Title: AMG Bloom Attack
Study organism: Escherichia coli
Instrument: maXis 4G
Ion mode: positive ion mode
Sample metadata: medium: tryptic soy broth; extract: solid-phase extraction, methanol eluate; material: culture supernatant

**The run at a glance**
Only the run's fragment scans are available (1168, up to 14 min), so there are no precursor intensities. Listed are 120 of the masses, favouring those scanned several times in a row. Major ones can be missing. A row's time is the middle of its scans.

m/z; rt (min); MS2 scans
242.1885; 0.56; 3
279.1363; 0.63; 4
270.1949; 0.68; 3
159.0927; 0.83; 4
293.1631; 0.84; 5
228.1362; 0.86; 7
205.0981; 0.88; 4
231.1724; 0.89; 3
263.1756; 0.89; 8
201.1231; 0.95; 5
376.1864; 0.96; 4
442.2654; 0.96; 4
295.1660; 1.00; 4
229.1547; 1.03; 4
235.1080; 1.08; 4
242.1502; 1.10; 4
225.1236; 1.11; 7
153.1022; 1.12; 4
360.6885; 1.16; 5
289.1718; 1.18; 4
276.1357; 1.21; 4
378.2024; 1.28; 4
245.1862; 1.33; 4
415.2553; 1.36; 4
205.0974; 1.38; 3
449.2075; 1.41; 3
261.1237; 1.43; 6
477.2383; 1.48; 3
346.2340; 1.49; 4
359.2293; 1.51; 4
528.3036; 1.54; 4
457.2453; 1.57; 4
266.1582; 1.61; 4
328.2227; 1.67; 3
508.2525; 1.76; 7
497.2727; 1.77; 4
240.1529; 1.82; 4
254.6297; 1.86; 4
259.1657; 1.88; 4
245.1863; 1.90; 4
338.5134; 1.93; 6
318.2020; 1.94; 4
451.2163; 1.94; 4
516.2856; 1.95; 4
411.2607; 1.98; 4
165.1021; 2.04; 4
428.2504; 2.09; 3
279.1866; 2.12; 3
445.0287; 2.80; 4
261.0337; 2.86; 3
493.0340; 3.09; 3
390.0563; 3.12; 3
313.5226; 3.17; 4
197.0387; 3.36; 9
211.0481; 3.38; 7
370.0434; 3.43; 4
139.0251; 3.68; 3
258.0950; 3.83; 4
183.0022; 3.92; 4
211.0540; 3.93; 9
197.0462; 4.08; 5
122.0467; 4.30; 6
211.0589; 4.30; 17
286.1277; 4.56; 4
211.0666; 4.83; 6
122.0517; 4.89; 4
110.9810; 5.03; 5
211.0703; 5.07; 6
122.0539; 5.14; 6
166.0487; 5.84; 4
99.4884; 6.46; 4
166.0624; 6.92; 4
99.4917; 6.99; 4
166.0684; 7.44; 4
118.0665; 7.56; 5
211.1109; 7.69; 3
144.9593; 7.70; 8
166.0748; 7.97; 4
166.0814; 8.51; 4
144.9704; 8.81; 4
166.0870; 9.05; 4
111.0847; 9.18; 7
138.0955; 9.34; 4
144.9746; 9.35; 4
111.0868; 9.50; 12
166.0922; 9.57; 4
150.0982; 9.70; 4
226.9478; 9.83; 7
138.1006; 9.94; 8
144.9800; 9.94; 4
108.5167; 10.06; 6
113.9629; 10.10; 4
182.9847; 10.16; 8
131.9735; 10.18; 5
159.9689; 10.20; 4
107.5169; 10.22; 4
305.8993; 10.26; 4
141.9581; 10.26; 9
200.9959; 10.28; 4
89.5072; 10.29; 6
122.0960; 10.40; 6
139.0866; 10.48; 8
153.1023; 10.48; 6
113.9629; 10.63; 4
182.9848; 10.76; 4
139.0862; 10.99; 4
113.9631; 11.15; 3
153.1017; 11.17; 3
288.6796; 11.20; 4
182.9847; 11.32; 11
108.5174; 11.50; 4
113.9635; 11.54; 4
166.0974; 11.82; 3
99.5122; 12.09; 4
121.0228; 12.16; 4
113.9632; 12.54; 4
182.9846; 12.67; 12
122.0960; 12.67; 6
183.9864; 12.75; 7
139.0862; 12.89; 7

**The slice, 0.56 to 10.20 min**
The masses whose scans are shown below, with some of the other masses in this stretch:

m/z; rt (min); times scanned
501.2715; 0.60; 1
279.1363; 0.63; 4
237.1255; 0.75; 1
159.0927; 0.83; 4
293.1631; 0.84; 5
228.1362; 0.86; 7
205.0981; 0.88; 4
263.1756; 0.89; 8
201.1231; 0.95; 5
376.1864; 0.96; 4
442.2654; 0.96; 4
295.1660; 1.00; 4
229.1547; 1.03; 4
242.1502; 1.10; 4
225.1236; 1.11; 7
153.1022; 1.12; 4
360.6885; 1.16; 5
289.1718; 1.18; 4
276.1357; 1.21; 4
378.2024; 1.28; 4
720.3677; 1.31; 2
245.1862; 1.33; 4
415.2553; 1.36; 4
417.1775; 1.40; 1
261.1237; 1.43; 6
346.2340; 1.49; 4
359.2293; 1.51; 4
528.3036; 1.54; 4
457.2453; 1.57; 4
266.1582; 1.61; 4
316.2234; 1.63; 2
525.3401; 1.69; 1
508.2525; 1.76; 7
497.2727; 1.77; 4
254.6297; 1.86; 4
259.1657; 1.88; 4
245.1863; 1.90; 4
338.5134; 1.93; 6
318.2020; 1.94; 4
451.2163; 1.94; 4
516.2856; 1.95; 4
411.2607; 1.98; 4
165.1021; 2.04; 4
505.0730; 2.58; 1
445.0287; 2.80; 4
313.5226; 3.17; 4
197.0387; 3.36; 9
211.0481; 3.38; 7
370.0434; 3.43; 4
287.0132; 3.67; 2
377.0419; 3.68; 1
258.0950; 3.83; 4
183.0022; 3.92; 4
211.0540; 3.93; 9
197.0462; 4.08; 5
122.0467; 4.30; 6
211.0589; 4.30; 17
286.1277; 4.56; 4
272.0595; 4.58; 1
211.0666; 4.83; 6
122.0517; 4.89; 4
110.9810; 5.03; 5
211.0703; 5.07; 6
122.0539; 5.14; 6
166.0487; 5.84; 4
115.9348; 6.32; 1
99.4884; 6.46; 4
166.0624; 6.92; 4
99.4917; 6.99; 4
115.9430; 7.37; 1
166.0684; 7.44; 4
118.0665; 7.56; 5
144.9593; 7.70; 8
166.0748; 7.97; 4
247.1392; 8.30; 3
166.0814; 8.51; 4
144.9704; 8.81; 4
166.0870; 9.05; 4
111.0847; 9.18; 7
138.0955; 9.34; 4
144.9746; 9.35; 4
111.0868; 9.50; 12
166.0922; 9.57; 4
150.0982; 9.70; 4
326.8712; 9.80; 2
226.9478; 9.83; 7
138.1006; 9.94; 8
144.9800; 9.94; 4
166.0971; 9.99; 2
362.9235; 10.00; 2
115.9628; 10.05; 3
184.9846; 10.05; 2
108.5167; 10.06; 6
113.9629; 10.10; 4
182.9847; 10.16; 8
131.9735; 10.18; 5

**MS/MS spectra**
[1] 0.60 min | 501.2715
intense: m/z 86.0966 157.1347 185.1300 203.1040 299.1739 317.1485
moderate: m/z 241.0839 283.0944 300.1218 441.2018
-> Likely formula C21H36N6O8 ([M+H]+, ion C21H37N6O8+). Confidence 1.00.
Peak assignments:
86.0966 = C5H12N+
157.1347 = C8H17N2O+
283.0944 = C12H15N2O6+
299.1739 = C18H23N2O2+

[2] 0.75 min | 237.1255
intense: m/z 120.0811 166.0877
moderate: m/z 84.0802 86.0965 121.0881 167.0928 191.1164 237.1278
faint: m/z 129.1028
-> Likely formula C12H16N2O3 ([M+H]+, ion C12H17N2O3+).

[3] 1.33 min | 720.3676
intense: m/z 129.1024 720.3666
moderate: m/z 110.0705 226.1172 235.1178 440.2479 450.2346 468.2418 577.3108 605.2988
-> Likely formula C32H49N9O10 ([M+H]+, ion C32H50N9O10+). Confidence 0.90.
Peak assignments:
110.0705 = C5H8N3+
129.1024 = C6H13N2O+
605.2988 = C27H41N8O8+
720.3666 = C32H50N9O10+ precursor

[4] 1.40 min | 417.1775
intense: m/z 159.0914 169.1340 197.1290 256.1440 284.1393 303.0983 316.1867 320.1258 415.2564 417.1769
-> [M+H]+ of C20H24N4O6; probably O=C(O)CC(NC(=O)C(Cc1c[nH]c2ccccc12)NC(=O)C1CCCN1)C(=O)O or a near isomer. Confidence 0.77.
Peak assignments:
159.0914 = C10H11N2+
169.1340 = C9H17N2O+
197.1290 = C10H17N2O2+
256.1440 = C15H18N3O+
284.1393 = C16H18N3O2+
303.0983 = C15H15N2O5+
417.1769 = C20H25N4O6+ precursor

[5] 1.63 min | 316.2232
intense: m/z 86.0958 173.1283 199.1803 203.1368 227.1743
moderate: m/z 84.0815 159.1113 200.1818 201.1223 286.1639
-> Likely formula C15H29N3O4 ([M+H]+, ion C15H30N3O4+). Confidence 0.94.
Peak assignments:
84.0815 = C5H10N+
86.0958 = C5H12N+
159.1113 = C7H15N2O2+
173.1283 = C8H17N2O2+
199.1803 = C11H23N2O+
201.1223 = C9H17N2O3+
203.1368 = C9H19N2O3+
227.1743 = C12H23N2O2+ (C3H7NO2 lost)

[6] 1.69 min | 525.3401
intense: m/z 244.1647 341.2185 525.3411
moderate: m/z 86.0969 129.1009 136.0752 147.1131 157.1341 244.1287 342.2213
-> Likely formula C25H44N6O6 ([M+H]+, ion C25H45N6O6+). Confidence 0.97.
Peak assignments:
86.0969 = C5H12N+
129.1009 = C6H13N2O+
136.0752 = C8H10NO+
147.1131 = C6H15N2O2+
157.1341 = C8H17N2O+
244.1287 = C10H18N3O4+
244.1647 = C11H22N3O3+
341.2185 = C16H29N4O4+
525.3411 = C25H45N6O6+ precursor
Structure candidates for C25H44N6O6 [M+H]+, most likely first:
0.11 CCC(C)C(NC(=O)C(C)N)C(=O)N1CCCC1C(=O)N1CCCC1C(=O)NC(CCCCN)C(=O)O (in silico)
0.05 CC(C)CC(NC(=O)C(C)N)C(=O)N1CCCC1C(=O)N1CCCC1C(=O)NC(CCCCN)C(=O)O (in silico)
0.84 not listed

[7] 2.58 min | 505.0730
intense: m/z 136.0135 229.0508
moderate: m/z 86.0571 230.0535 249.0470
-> Ranked ion formulas (unconfirmed): C13H23N4O13P2+ 0.21.

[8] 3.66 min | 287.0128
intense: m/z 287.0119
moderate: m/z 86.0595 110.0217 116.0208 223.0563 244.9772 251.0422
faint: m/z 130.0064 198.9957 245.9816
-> Small ions: 86.0595 C4H8NO+.

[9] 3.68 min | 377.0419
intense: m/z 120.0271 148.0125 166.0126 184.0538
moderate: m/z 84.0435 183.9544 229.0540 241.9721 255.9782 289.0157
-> Ranked ion formulas (unconfirmed): C11H15N4O7P2+ 0.15.

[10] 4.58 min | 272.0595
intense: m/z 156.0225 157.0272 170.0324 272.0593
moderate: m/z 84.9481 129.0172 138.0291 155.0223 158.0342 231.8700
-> Unknown.

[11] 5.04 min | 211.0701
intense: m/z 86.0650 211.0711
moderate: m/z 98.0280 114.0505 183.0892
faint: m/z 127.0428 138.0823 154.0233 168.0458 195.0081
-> Unassigned.

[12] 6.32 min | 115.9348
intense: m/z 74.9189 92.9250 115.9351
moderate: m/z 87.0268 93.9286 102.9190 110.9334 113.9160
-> Likely inorganic or metal-containing ion. Confidence 0.80.

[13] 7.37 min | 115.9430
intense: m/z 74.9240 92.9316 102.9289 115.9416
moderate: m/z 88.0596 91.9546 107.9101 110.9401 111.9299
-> Likely inorganic or metal-containing ion. Confidence 0.80.

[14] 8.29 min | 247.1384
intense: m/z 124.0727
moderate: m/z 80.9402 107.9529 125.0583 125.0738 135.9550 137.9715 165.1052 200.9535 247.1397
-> The ion at 124.0727 would be the monomer if this is a proton-bound dimer. Ranked ion formulas (unconfirmed): C9H19N4O4+ 0.15.

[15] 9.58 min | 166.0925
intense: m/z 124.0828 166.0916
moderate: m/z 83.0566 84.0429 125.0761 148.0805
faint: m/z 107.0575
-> Neutral losses: H2O to 148.0805, C2H2O to 124.0828.

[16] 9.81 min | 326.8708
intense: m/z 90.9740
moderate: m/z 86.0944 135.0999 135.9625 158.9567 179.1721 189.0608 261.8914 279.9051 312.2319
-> Likely inorganic or metal-containing ion. A better scan would help confirm this. Confidence 0.77.

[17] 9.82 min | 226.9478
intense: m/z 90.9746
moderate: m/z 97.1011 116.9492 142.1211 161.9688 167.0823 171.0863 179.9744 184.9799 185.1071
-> Likely inorganic or metal-containing ion. A better scan would help confirm this. Confidence 0.76.

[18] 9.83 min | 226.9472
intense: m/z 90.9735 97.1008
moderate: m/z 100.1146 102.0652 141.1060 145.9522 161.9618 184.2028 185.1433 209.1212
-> Likely inorganic or metal-containing ion. A better scan would help confirm this. Confidence 0.73.

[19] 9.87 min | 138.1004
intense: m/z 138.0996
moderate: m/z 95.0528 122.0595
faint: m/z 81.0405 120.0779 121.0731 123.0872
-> The ion is C5H13N3Na+. A better scan would help confirm this.

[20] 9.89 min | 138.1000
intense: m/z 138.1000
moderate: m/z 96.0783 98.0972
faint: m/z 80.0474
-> Likely formula C5H13N3 ([M+Na]+, ion C5H13N3Na+). A better scan would help confirm this. Confidence 0.78.
Peak assignments:
80.0474 = C3H7NNa+ (C2H6N2 lost)
96.0783 = C4H11NNa+ (CH2N2 lost)
138.1000 = C5H13N3Na+ precursor

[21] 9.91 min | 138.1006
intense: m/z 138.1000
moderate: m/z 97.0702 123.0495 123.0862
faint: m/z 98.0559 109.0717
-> The ion is C5H13N3Na+. A better scan would help confirm this.

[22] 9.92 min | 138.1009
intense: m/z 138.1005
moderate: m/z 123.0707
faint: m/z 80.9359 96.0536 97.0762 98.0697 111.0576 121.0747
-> Likely formula C5H13N3 ([M+Na]+, ion C5H13N3Na+). A better scan would help confirm this. Confidence 0.85.
Peak assignments:
97.0762 = C5H9N2+
121.0747 = C5H10N2Na+ (NH3 lost)
138.1005 = C5H13N3Na+ precursor

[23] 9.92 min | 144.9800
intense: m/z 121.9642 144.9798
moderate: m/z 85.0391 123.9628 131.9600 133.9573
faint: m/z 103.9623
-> Likely inorganic or metal-containing ion. Confidence 0.80.

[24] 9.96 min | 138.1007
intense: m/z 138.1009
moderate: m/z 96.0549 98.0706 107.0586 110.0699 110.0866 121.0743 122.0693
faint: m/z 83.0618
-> Likely formula C5H13N3 ([M+Na]+, ion C5H13N3Na+). A better scan would help confirm this. Confidence 0.81.
Peak assignments:
83.0618 = C4H7N2+
107.0586 = C4H8N2Na+ (CH5N lost)
110.0699 = C3H9N3Na+ (C2H4 lost)
121.0743 = C5H10N2Na+ (NH3 lost)
122.0693 = C4H9N3Na+ (CH4 lost)
138.1009 = C5H13N3Na+ precursor

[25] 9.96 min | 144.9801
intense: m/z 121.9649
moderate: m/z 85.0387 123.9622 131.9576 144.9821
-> Likely inorganic or metal-containing ion. A better scan would help confirm this. Confidence 0.72.

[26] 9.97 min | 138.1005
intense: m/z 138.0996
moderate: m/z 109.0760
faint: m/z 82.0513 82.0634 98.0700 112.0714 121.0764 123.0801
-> The ion is C5H13N3Na+. A better scan would help confirm this.

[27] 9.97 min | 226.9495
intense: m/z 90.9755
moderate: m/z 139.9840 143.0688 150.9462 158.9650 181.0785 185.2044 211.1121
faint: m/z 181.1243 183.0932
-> Likely salt cluster ion. A better scan would help confirm this. Confidence 0.95.

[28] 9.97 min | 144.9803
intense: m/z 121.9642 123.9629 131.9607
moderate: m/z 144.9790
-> Likely inorganic or metal-containing ion. Confidence 0.80.

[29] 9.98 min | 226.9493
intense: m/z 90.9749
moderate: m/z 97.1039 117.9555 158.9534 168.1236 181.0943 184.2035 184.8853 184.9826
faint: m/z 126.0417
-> Likely salt cluster ion. A better scan would help confirm this. Confidence 0.94.

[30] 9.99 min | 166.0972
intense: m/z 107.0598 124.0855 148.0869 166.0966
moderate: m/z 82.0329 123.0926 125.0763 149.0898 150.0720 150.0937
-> Likely formula C8H11N3O ([M+H]+, ion C8H12N3O+). Confidence 0.81.
Peak assignments:
107.0598 = C6H7N2+ (C2H5NO lost)
123.0926 = C7H11N2+ (HNCO lost)
124.0855 = C6H10N3+ (C2H2O lost)
148.0869 = C8H10N3+ (H2O lost)
166.0966 = C8H12N3O+ precursor
Structure candidates for C8H11N3O [M+H]+, most likely first:
0.10 N-(2,4-diaminophenyl)acetamide, CC(=O)Nc1ccc(N)cc1N
0.04 CC(=O)Nc1cc(C)cc(N)n1 (in silico)
0.04 CC(=O)Nc1nc(N)ccc1C (in silico)
0.82 not listed

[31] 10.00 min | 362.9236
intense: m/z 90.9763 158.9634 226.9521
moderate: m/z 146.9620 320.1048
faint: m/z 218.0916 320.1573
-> Likely salt cluster ion. Confidence 0.80.

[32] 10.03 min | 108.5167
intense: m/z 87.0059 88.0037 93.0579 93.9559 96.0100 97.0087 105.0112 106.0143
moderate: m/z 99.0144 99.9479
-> Unassigned.

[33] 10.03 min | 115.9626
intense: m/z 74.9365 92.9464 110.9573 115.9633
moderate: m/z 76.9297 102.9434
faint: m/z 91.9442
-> Likely inorganic or metal-containing ion. Confidence 0.80.

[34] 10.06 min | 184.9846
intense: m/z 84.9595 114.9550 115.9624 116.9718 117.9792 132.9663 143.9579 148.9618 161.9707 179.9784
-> Likely inorganic or metal-containing ion. Confidence 0.80.

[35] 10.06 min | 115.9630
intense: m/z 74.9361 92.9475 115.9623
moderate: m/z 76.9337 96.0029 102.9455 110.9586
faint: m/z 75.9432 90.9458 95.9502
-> Likely inorganic or metal-containing ion. Confidence 0.80.

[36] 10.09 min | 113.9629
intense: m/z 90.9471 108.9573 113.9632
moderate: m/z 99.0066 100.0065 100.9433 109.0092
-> Likely inorganic or metal-containing ion. Confidence 0.80.

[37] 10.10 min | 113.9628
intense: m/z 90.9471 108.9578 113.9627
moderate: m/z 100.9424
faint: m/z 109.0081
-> Probably not a sample metabolite as such: iron adduct ion, FeC2H4NO+. A better scan would help confirm this. Confidence 0.94.

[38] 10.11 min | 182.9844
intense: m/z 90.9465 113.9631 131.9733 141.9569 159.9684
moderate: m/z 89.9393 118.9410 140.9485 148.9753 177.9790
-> Likely inorganic or metal-containing ion. Confidence 0.80.

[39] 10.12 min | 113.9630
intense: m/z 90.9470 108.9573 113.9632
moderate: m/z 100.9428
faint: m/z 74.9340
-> Probably not a sample metabolite as such: iron adduct ion, FeC2H4NO+. A better scan would help confirm this. Confidence 0.93.

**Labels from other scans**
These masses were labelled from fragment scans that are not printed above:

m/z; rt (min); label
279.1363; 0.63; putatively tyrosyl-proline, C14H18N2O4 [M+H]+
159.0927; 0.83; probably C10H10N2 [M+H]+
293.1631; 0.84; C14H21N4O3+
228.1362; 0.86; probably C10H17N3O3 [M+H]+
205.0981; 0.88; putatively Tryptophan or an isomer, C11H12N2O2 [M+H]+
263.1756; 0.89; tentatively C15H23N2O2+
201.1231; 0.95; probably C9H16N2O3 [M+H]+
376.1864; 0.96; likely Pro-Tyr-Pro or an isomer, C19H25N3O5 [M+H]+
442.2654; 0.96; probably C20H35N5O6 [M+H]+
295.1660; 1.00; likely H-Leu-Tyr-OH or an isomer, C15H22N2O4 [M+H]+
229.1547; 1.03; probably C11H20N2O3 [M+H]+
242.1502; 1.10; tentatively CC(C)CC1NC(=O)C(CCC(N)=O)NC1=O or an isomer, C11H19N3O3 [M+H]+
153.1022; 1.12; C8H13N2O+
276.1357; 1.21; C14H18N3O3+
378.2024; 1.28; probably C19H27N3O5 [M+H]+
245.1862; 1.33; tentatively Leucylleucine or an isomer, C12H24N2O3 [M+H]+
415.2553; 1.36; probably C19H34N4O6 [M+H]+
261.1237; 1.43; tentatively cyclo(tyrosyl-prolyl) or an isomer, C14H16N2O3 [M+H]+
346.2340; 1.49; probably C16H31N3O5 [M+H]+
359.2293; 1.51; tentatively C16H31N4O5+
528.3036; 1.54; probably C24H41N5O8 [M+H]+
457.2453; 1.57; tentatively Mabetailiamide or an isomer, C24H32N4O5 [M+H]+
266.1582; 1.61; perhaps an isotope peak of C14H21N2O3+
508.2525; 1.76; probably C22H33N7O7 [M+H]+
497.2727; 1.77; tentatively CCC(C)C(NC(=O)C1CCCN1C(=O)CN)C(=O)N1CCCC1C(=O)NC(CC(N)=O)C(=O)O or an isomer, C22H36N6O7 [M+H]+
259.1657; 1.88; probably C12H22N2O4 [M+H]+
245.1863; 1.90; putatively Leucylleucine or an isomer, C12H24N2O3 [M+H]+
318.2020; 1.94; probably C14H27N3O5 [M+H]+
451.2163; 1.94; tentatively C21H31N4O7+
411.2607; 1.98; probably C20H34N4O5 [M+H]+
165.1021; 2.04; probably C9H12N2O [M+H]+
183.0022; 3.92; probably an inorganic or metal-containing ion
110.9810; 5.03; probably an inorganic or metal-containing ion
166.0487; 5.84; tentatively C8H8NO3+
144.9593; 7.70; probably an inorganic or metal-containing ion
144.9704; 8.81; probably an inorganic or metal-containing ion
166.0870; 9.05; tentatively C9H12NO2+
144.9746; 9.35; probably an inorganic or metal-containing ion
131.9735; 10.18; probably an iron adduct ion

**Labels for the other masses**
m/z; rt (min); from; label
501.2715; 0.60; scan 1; probably C21H36N6O8 [M+H]+
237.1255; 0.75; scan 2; probably C12H16N2O3 [M+H]+
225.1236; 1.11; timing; probably [M+H-NH3]+ of the molecule that gives 242.1502 (tentatively CC(C)CC1NC(=O)C(CCC(N)=O)NC1=O or an isomer)
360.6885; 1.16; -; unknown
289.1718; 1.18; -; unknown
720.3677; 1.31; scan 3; probably C32H49N9O10 [M+H]+
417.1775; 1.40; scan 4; likely O=C(O)CC(NC(=O)C(Cc1c[nH]c2ccccc12)NC(=O)C1CCCN1)C(=O)O or an isomer, C20H24N4O6 [M+H]+
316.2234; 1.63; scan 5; probably C15H29N3O4 [M+H]+
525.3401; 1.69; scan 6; probably C25H44N6O6 [M+H]+
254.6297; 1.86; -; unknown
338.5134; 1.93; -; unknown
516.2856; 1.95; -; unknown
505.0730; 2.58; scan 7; unknown
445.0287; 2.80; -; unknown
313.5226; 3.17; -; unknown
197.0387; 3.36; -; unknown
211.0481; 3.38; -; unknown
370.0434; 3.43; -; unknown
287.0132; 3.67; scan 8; unknown
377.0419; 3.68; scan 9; unknown
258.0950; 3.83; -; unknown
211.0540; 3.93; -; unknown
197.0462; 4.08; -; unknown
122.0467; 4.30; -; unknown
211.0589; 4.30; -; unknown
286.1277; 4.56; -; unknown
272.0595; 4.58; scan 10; unknown
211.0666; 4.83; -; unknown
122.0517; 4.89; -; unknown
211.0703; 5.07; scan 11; unknown
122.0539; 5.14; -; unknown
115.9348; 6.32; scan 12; probably an inorganic or metal-containing ion
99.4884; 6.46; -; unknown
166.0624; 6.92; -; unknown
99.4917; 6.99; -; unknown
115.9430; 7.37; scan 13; probably an inorganic or metal-containing ion
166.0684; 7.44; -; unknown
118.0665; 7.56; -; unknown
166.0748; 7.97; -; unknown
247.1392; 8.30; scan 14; unknown
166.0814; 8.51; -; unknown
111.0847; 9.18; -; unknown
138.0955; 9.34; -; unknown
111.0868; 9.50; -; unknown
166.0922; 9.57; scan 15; unknown
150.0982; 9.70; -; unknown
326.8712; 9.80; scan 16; probably an inorganic or metal-containing ion
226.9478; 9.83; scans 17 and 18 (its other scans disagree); probably an inorganic or metal-containing ion
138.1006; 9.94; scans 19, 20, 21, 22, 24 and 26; probably C5H13N3 [M+Na]+
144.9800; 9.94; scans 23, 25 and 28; probably an inorganic or metal-containing ion
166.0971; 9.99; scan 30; probably C8H11N3O [M+H]+
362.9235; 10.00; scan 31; probably a salt cluster ion
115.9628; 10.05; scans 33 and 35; probably an inorganic or metal-containing ion
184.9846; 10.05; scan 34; probably an inorganic or metal-containing ion
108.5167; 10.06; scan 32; unknown
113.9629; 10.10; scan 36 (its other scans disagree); probably an inorganic or metal-containing ion
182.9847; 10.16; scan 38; probably an inorganic or metal-containing ion

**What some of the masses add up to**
- At 1.10 min, 2 masses probably come from one molecule, tentatively CC(C)CC1NC(=O)C(CCC(N)=O)NC1=O or an isomer (C11H19N3O3): 242.1502 [M+H]+ and 225.1236 [M+H-NH3]+.